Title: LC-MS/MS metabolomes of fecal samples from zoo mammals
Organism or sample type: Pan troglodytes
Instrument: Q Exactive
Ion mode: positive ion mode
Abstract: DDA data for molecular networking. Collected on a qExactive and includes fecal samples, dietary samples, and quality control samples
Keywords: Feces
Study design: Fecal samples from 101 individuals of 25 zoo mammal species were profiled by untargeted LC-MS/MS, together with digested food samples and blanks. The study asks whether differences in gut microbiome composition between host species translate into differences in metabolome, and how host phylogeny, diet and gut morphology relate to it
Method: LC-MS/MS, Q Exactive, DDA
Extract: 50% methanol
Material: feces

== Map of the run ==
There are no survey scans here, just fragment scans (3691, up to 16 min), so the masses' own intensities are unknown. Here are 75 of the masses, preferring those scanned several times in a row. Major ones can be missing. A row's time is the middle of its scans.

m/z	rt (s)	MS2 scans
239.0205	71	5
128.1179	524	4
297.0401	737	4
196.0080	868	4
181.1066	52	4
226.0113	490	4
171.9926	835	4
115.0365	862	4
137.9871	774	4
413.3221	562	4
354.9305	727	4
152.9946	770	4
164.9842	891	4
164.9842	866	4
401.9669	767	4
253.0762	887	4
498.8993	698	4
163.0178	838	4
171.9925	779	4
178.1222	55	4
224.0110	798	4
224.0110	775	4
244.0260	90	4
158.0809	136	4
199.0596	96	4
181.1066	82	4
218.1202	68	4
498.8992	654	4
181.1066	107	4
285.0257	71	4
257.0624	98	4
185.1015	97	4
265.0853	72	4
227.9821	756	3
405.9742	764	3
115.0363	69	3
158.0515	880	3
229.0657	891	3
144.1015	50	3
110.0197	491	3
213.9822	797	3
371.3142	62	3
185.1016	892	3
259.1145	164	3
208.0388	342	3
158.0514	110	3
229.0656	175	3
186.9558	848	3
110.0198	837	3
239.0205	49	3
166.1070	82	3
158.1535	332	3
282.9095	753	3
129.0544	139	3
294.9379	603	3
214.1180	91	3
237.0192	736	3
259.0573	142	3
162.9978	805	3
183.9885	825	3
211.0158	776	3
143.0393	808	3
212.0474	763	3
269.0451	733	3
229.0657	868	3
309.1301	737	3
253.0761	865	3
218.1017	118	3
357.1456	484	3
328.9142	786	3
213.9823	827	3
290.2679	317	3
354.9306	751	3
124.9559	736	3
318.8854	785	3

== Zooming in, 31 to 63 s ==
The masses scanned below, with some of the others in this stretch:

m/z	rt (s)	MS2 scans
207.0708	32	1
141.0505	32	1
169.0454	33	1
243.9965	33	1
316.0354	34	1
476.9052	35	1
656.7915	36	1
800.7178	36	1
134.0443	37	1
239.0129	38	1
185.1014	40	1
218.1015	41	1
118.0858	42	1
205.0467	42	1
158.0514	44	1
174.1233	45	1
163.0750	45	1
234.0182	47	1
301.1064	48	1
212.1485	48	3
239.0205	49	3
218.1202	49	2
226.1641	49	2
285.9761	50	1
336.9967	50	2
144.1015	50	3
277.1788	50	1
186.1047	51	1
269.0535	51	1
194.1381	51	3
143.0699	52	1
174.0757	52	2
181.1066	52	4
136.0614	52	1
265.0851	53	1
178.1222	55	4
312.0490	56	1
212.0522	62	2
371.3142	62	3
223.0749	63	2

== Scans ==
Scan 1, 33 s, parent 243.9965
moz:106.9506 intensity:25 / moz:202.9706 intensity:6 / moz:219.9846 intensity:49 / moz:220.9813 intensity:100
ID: Likely inorganic or metal-containing ion.

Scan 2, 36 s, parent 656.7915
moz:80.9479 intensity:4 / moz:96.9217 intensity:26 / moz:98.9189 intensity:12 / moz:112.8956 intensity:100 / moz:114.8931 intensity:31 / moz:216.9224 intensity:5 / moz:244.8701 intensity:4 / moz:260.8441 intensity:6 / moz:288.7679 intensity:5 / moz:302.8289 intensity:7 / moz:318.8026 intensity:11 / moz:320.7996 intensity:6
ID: Likely inorganic or metal-containing ion.

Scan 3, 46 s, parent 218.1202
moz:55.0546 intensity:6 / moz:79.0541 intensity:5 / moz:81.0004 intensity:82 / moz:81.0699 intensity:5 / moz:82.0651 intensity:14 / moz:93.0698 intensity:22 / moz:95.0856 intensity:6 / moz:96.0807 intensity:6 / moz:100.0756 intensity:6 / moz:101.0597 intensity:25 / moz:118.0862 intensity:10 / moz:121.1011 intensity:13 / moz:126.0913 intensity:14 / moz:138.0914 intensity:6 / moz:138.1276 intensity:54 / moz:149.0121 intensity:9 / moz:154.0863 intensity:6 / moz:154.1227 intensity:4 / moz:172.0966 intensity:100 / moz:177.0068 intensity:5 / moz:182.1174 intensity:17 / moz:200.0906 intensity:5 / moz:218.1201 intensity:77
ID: Likely formula C10H19NO2S ([M+H]+, ion C10H20NO2S+).
Candidates for C10H19NO2S [M+H]+, with the chance of each:
- 9-methylsulfonylnonanenitrile, CS(=O)(=O)CCCCCCCCC#N, p=49%
- other, p=51%
Annotated peaks:
- 218.1201 C10H20NO2S+ precursor
- 182.1174 C10H16NO2+
- 154.1227 C9H16NO+ loss of CH4OS
- 154.0863 C8H12NO2+
- 138.1276 C9H16N+ loss of CH4O2S
- 138.0914 C8H12NO+
- 126.0913 C7H12NO+ loss of C3H8OS
- 121.1011 C9H13+
- 118.0862 C5H12NO2+
- 101.0597 C5H9O2+
- 100.0756 C5H10NO+
- 96.0807 C6H10N+
- 95.0856 C7H11+
- 93.0698 C7H9+
- 82.0651 C5H8N+
- 81.0699 C6H9+
- 81.0004 CH5O2S+
- 79.0541 C6H7+
- 55.0546 C4H7+

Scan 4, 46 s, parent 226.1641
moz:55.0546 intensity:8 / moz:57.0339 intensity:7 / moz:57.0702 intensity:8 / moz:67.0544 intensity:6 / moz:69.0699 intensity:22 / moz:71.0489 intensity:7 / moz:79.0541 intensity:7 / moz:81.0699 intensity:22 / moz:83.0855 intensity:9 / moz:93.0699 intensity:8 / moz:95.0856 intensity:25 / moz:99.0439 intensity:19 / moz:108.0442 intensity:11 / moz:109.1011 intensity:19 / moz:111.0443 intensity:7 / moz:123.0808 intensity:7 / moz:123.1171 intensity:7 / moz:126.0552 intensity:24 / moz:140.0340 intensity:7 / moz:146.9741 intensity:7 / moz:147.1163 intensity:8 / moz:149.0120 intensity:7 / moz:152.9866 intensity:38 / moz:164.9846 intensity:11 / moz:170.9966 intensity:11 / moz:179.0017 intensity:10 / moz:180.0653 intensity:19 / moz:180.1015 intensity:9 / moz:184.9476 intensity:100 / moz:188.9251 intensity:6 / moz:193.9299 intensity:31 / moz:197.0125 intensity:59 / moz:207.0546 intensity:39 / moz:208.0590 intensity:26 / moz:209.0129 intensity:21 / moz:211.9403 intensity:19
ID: Fragments with one fitting formula: 123.1171 C9H15+, 109.1011 C8H13+, 95.0856 C7H11+, 93.0699 C7H9+, 83.0855 C6H11+, 81.0699 C6H9+, 79.0541 C6H7+, 69.0699 C5H9+, 67.0544 C5H7+, 57.0702 C4H9+, 55.0546 C4H7+.

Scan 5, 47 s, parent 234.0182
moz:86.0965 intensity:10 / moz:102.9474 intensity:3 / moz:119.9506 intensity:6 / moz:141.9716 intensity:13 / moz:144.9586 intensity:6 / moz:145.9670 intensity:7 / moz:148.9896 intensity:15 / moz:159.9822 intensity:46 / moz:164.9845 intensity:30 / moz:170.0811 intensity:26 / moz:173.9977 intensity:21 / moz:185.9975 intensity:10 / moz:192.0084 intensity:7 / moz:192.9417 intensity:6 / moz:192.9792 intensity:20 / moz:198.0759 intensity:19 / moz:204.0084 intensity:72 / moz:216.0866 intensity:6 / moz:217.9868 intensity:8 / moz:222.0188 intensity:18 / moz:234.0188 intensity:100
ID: Reads as iron adduct ion (FeC7H14O5+).

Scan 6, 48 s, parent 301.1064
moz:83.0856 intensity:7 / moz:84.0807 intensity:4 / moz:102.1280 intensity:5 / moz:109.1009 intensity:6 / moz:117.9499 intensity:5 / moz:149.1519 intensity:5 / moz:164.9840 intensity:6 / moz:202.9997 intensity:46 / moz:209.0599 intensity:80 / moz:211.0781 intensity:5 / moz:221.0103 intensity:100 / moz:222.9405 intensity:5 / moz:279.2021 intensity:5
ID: Fragments with one fitting formula: 109.1009 C8H13+, 83.0856 C6H11+.

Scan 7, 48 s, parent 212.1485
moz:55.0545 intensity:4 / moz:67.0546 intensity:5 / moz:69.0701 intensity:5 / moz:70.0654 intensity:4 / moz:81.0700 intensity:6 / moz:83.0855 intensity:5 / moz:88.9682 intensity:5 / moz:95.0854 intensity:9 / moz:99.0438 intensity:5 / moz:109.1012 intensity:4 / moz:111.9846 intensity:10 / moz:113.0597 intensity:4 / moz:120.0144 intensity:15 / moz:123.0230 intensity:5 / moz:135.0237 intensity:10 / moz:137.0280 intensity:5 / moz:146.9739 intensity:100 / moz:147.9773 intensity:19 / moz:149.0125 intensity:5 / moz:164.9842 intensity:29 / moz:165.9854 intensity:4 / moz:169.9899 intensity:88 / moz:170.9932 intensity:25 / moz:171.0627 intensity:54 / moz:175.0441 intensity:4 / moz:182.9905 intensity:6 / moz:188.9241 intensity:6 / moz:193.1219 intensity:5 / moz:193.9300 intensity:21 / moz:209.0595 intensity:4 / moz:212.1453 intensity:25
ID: Tentative composition C8H22NO5+. This ion alone may not settle the call. Some main peaks are unassigned, so the spectrum may be mixed.

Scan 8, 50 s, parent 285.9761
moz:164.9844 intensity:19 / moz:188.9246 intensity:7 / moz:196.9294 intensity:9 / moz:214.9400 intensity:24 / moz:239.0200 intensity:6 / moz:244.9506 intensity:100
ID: Likely inorganic or metal-containing ion.

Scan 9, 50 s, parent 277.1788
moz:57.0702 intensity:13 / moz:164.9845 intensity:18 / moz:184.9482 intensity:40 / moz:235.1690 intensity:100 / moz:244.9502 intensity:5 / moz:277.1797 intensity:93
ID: Tentative composition C17H25O3+.
Candidates for C17H24O3 [M+H]+, with the chance of each:
- (2,6-ditert-butyl-4-formylphenyl) acetate, CC(=O)Oc1c(C(C)(C)C)cc(C=O)cc1C(C)(C)C, p=14%
- (2,4-ditert-butyl-6-formylphenyl) acetate, CC(=O)Oc1c(C=O)cc(C(C)(C)C)cc1C(C)(C)C, p=5%
- other, p=81%
Annotated peaks:
- 277.1797 C17H25O3+ precursor
- 235.1690 C15H23O2+ loss of C2H2O
- 57.0702 C4H9+

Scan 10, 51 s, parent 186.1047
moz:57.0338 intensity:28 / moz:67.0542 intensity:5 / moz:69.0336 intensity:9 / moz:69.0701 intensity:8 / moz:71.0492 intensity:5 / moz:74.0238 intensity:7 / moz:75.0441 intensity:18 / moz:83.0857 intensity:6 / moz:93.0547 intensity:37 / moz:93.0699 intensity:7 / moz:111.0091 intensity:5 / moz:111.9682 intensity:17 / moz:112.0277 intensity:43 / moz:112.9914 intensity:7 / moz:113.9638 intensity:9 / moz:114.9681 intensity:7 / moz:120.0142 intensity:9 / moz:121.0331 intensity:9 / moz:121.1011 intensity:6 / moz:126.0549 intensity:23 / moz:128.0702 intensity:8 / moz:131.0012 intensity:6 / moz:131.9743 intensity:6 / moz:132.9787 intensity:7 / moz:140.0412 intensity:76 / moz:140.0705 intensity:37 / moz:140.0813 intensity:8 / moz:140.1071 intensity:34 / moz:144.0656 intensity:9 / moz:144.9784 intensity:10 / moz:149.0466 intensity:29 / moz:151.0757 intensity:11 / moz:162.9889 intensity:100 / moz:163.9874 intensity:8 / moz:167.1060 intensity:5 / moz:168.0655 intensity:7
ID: Fragments with one fitting formula: 121.1011 C9H13+, 93.0699 C7H9+, 83.0857 C6H11+, 69.0701 C5H9+, 67.0542 C5H7+.

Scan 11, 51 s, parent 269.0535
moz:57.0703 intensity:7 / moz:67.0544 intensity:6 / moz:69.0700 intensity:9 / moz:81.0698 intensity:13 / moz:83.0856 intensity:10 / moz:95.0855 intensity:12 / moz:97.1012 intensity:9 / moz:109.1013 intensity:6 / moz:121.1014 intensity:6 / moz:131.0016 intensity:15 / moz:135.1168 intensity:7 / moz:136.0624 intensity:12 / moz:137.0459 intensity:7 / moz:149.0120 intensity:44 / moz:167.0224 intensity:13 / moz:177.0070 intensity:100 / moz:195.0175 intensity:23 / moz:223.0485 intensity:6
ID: Likely metal adduct ion. This scan alone may not settle the call.

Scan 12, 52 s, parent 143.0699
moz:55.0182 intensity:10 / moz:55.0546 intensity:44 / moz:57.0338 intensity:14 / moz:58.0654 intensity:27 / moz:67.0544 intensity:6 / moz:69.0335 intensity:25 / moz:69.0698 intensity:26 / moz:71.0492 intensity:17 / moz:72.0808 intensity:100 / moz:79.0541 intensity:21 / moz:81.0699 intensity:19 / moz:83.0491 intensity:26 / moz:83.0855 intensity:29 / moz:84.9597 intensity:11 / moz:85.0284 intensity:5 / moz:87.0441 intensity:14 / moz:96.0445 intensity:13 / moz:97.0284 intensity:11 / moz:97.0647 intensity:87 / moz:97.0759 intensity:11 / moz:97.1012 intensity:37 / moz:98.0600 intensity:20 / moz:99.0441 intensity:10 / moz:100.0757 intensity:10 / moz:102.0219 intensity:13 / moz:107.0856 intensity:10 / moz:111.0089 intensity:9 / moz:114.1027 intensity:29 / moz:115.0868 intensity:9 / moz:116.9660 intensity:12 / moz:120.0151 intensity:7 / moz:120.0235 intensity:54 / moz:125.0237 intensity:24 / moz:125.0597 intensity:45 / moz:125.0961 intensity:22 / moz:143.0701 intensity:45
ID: Likely formula C7H10O3 ([M+H]+, ion C7H11O3+).
Annotated peaks:
- 143.0701 C7H11O3+ precursor
- 125.0597 C7H9O2+ loss of H2O
- 99.0441 C5H7O2+ loss of C2H4O
- 97.0647 C6H9O+ loss of CH2O2
- 97.0284 C5H5O2+ loss of C2H6O
- 87.0441 C4H7O2+ loss of C3H4O
- 85.0284 C4H5O2+ loss of C3H6O
- 83.0491 C5H7O+ loss of C2H4O2
- 81.0699 C6H9+ loss of CH2O3
- 79.0541 C6H7+ loss of CH2O2 + H2O
- 71.0492 C4H7O+ loss of C3H4O2
- 69.0698 C5H9+ loss of C2H2O3
- 69.0335 C4H5O+ loss of C3H6O2
- 67.0544 C5H7+ loss of C2H4O3
- 57.0338 C3H5O+ loss of C4H6O2
- 55.0546 C4H7+ loss of C3H4O3
- 55.0182 C3H3O+ loss of C4H8O2

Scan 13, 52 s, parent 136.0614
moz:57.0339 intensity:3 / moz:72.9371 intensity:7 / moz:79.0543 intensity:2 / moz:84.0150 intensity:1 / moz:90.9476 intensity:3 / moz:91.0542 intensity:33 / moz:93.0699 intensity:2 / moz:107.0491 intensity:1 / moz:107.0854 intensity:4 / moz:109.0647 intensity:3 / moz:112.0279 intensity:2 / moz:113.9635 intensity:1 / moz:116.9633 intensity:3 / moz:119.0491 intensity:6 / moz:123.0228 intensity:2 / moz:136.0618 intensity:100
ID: Tentative composition C5H6N5+.

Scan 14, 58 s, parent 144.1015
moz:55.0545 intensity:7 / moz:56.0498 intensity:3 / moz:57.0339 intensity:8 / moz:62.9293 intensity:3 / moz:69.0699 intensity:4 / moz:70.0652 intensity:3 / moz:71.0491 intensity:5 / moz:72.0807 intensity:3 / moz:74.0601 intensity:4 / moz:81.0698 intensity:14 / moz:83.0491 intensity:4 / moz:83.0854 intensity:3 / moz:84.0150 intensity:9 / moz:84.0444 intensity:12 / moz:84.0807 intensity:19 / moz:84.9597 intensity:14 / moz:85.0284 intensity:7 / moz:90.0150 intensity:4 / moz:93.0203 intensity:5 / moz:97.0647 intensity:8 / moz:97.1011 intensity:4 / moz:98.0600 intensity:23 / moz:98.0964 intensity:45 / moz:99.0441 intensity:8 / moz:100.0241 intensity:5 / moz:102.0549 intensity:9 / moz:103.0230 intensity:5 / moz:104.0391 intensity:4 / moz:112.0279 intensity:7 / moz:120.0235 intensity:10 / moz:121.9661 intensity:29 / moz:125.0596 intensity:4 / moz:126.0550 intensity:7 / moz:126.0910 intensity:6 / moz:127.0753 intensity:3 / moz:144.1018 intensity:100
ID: Tentative composition C7H14NO2+.
Annotated peaks:
- 144.1018 C7H14NO2+ precursor
- 127.0753 C7H11O2+ loss of NH3
- 126.0910 C7H12NO+ loss of H2O
- 102.0549 C4H8NO2+ loss of C3H6
- 99.0441 C5H7O2+ loss of C2H7N
- 98.0964 C6H12N+ loss of CH2O2
- 98.0600 C5H8NO+ loss of C2H6O
- 97.0647 C6H9O+ loss of CH5NO
- 85.0284 C4H5O2+ loss of C3H9N
- 84.0807 C5H10N+ loss of C2H4O2
- 84.0444 C4H6NO+ loss of C3H8O
- 83.0854 C6H11+ loss of CH3NO2
- 83.0491 C5H7O+ loss of C2H7NO
- 81.0698 C6H9+ loss of CH5NO2
- 74.0601 C3H8NO+ loss of C4H6O
- 72.0807 C4H10N+ loss of C3H4O2
- 71.0491 C4H7O+ loss of C3H7NO
- 70.0652 C4H8N+ loss of C3H6O2
- 69.0699 C5H9+ loss of C2H5NO2
- 57.0339 C3H5O+ loss of C4H9NO
- 56.0498 C3H6N+ loss of C4H8O2
- 55.0545 C4H7+ loss of C3H7NO2

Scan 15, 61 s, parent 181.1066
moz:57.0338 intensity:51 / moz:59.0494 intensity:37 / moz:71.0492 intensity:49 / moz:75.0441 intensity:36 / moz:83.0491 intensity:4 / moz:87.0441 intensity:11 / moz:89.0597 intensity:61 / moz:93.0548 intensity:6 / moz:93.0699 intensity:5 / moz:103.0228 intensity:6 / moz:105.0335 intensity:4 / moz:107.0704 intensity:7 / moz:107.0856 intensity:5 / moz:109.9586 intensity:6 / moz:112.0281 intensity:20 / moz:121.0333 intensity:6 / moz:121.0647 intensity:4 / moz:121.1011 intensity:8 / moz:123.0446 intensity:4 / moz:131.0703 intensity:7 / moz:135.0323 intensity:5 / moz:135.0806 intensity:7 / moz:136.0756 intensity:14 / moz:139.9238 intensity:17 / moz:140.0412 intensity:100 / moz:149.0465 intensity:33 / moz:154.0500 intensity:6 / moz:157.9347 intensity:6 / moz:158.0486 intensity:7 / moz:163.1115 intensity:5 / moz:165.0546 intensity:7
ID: Likely formula C7H16O5 ([M+H]+, ion C7H17O5+).
Candidates for C7H16O5 [M+H]+, with the chance of each:
- 3-(2-hydroxy-3-methoxypropoxy)propane-1,2-diol, COCC(O)COCC(O)CO, p=11%
- 3-[(2S)-3-hydroxy-2-methoxypropoxy]propane-1,2-diol, COC(CO)COCC(O)CO, p=8%
- COCC(CO)OC(CO)CO (in silico), p=3%
- other, p=78%
Annotated peaks:
- 131.0703 C6H11O3+
- 107.0704 C4H11O3+ loss of C3H6O2
- 93.0548 C3H9O3+ loss of C4H8O2
- 89.0597 C4H9O2+ loss of C3H8O3
- 87.0441 C4H7O2+
- 83.0491 C5H7O+
- 75.0441 C3H7O2+
- 71.0492 C4H7O+
- 59.0494 C3H7O+
- 57.0338 C3H5O+

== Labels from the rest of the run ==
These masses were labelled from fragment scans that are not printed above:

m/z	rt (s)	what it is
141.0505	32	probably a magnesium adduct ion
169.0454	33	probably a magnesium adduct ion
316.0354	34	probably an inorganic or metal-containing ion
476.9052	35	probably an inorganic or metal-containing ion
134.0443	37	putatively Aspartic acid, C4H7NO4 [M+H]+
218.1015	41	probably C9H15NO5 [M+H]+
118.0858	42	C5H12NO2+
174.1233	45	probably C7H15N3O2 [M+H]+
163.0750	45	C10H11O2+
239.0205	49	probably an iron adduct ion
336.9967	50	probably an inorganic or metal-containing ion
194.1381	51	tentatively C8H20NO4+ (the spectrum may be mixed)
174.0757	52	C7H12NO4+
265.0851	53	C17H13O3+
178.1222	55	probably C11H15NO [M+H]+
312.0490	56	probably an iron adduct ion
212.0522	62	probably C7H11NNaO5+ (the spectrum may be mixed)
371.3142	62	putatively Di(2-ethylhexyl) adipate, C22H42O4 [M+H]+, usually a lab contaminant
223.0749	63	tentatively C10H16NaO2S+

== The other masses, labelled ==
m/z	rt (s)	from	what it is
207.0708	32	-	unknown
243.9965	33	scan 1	probably an inorganic or metal-containing ion
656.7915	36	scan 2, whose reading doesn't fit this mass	unknown
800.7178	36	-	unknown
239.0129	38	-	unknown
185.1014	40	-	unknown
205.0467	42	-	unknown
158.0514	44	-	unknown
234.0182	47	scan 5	probably an iron adduct ion
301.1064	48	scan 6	unknown
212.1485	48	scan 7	tentatively C8H22NO5+ (the spectrum may be mixed)
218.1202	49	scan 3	probably C10H19NO2S [M+H]+
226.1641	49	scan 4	unknown
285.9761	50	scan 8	probably an inorganic or metal-containing ion
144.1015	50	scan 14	tentatively C7H14NO2+
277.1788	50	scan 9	tentatively C17H25O3+
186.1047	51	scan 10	unknown
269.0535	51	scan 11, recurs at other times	probably a metal adduct ion (perhaps background, or a peak's tail)
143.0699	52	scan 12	probably C7H10O3 [M+H]+
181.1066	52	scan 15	probably C7H16O5 [M+H]+
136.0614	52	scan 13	tentatively C5H6N5+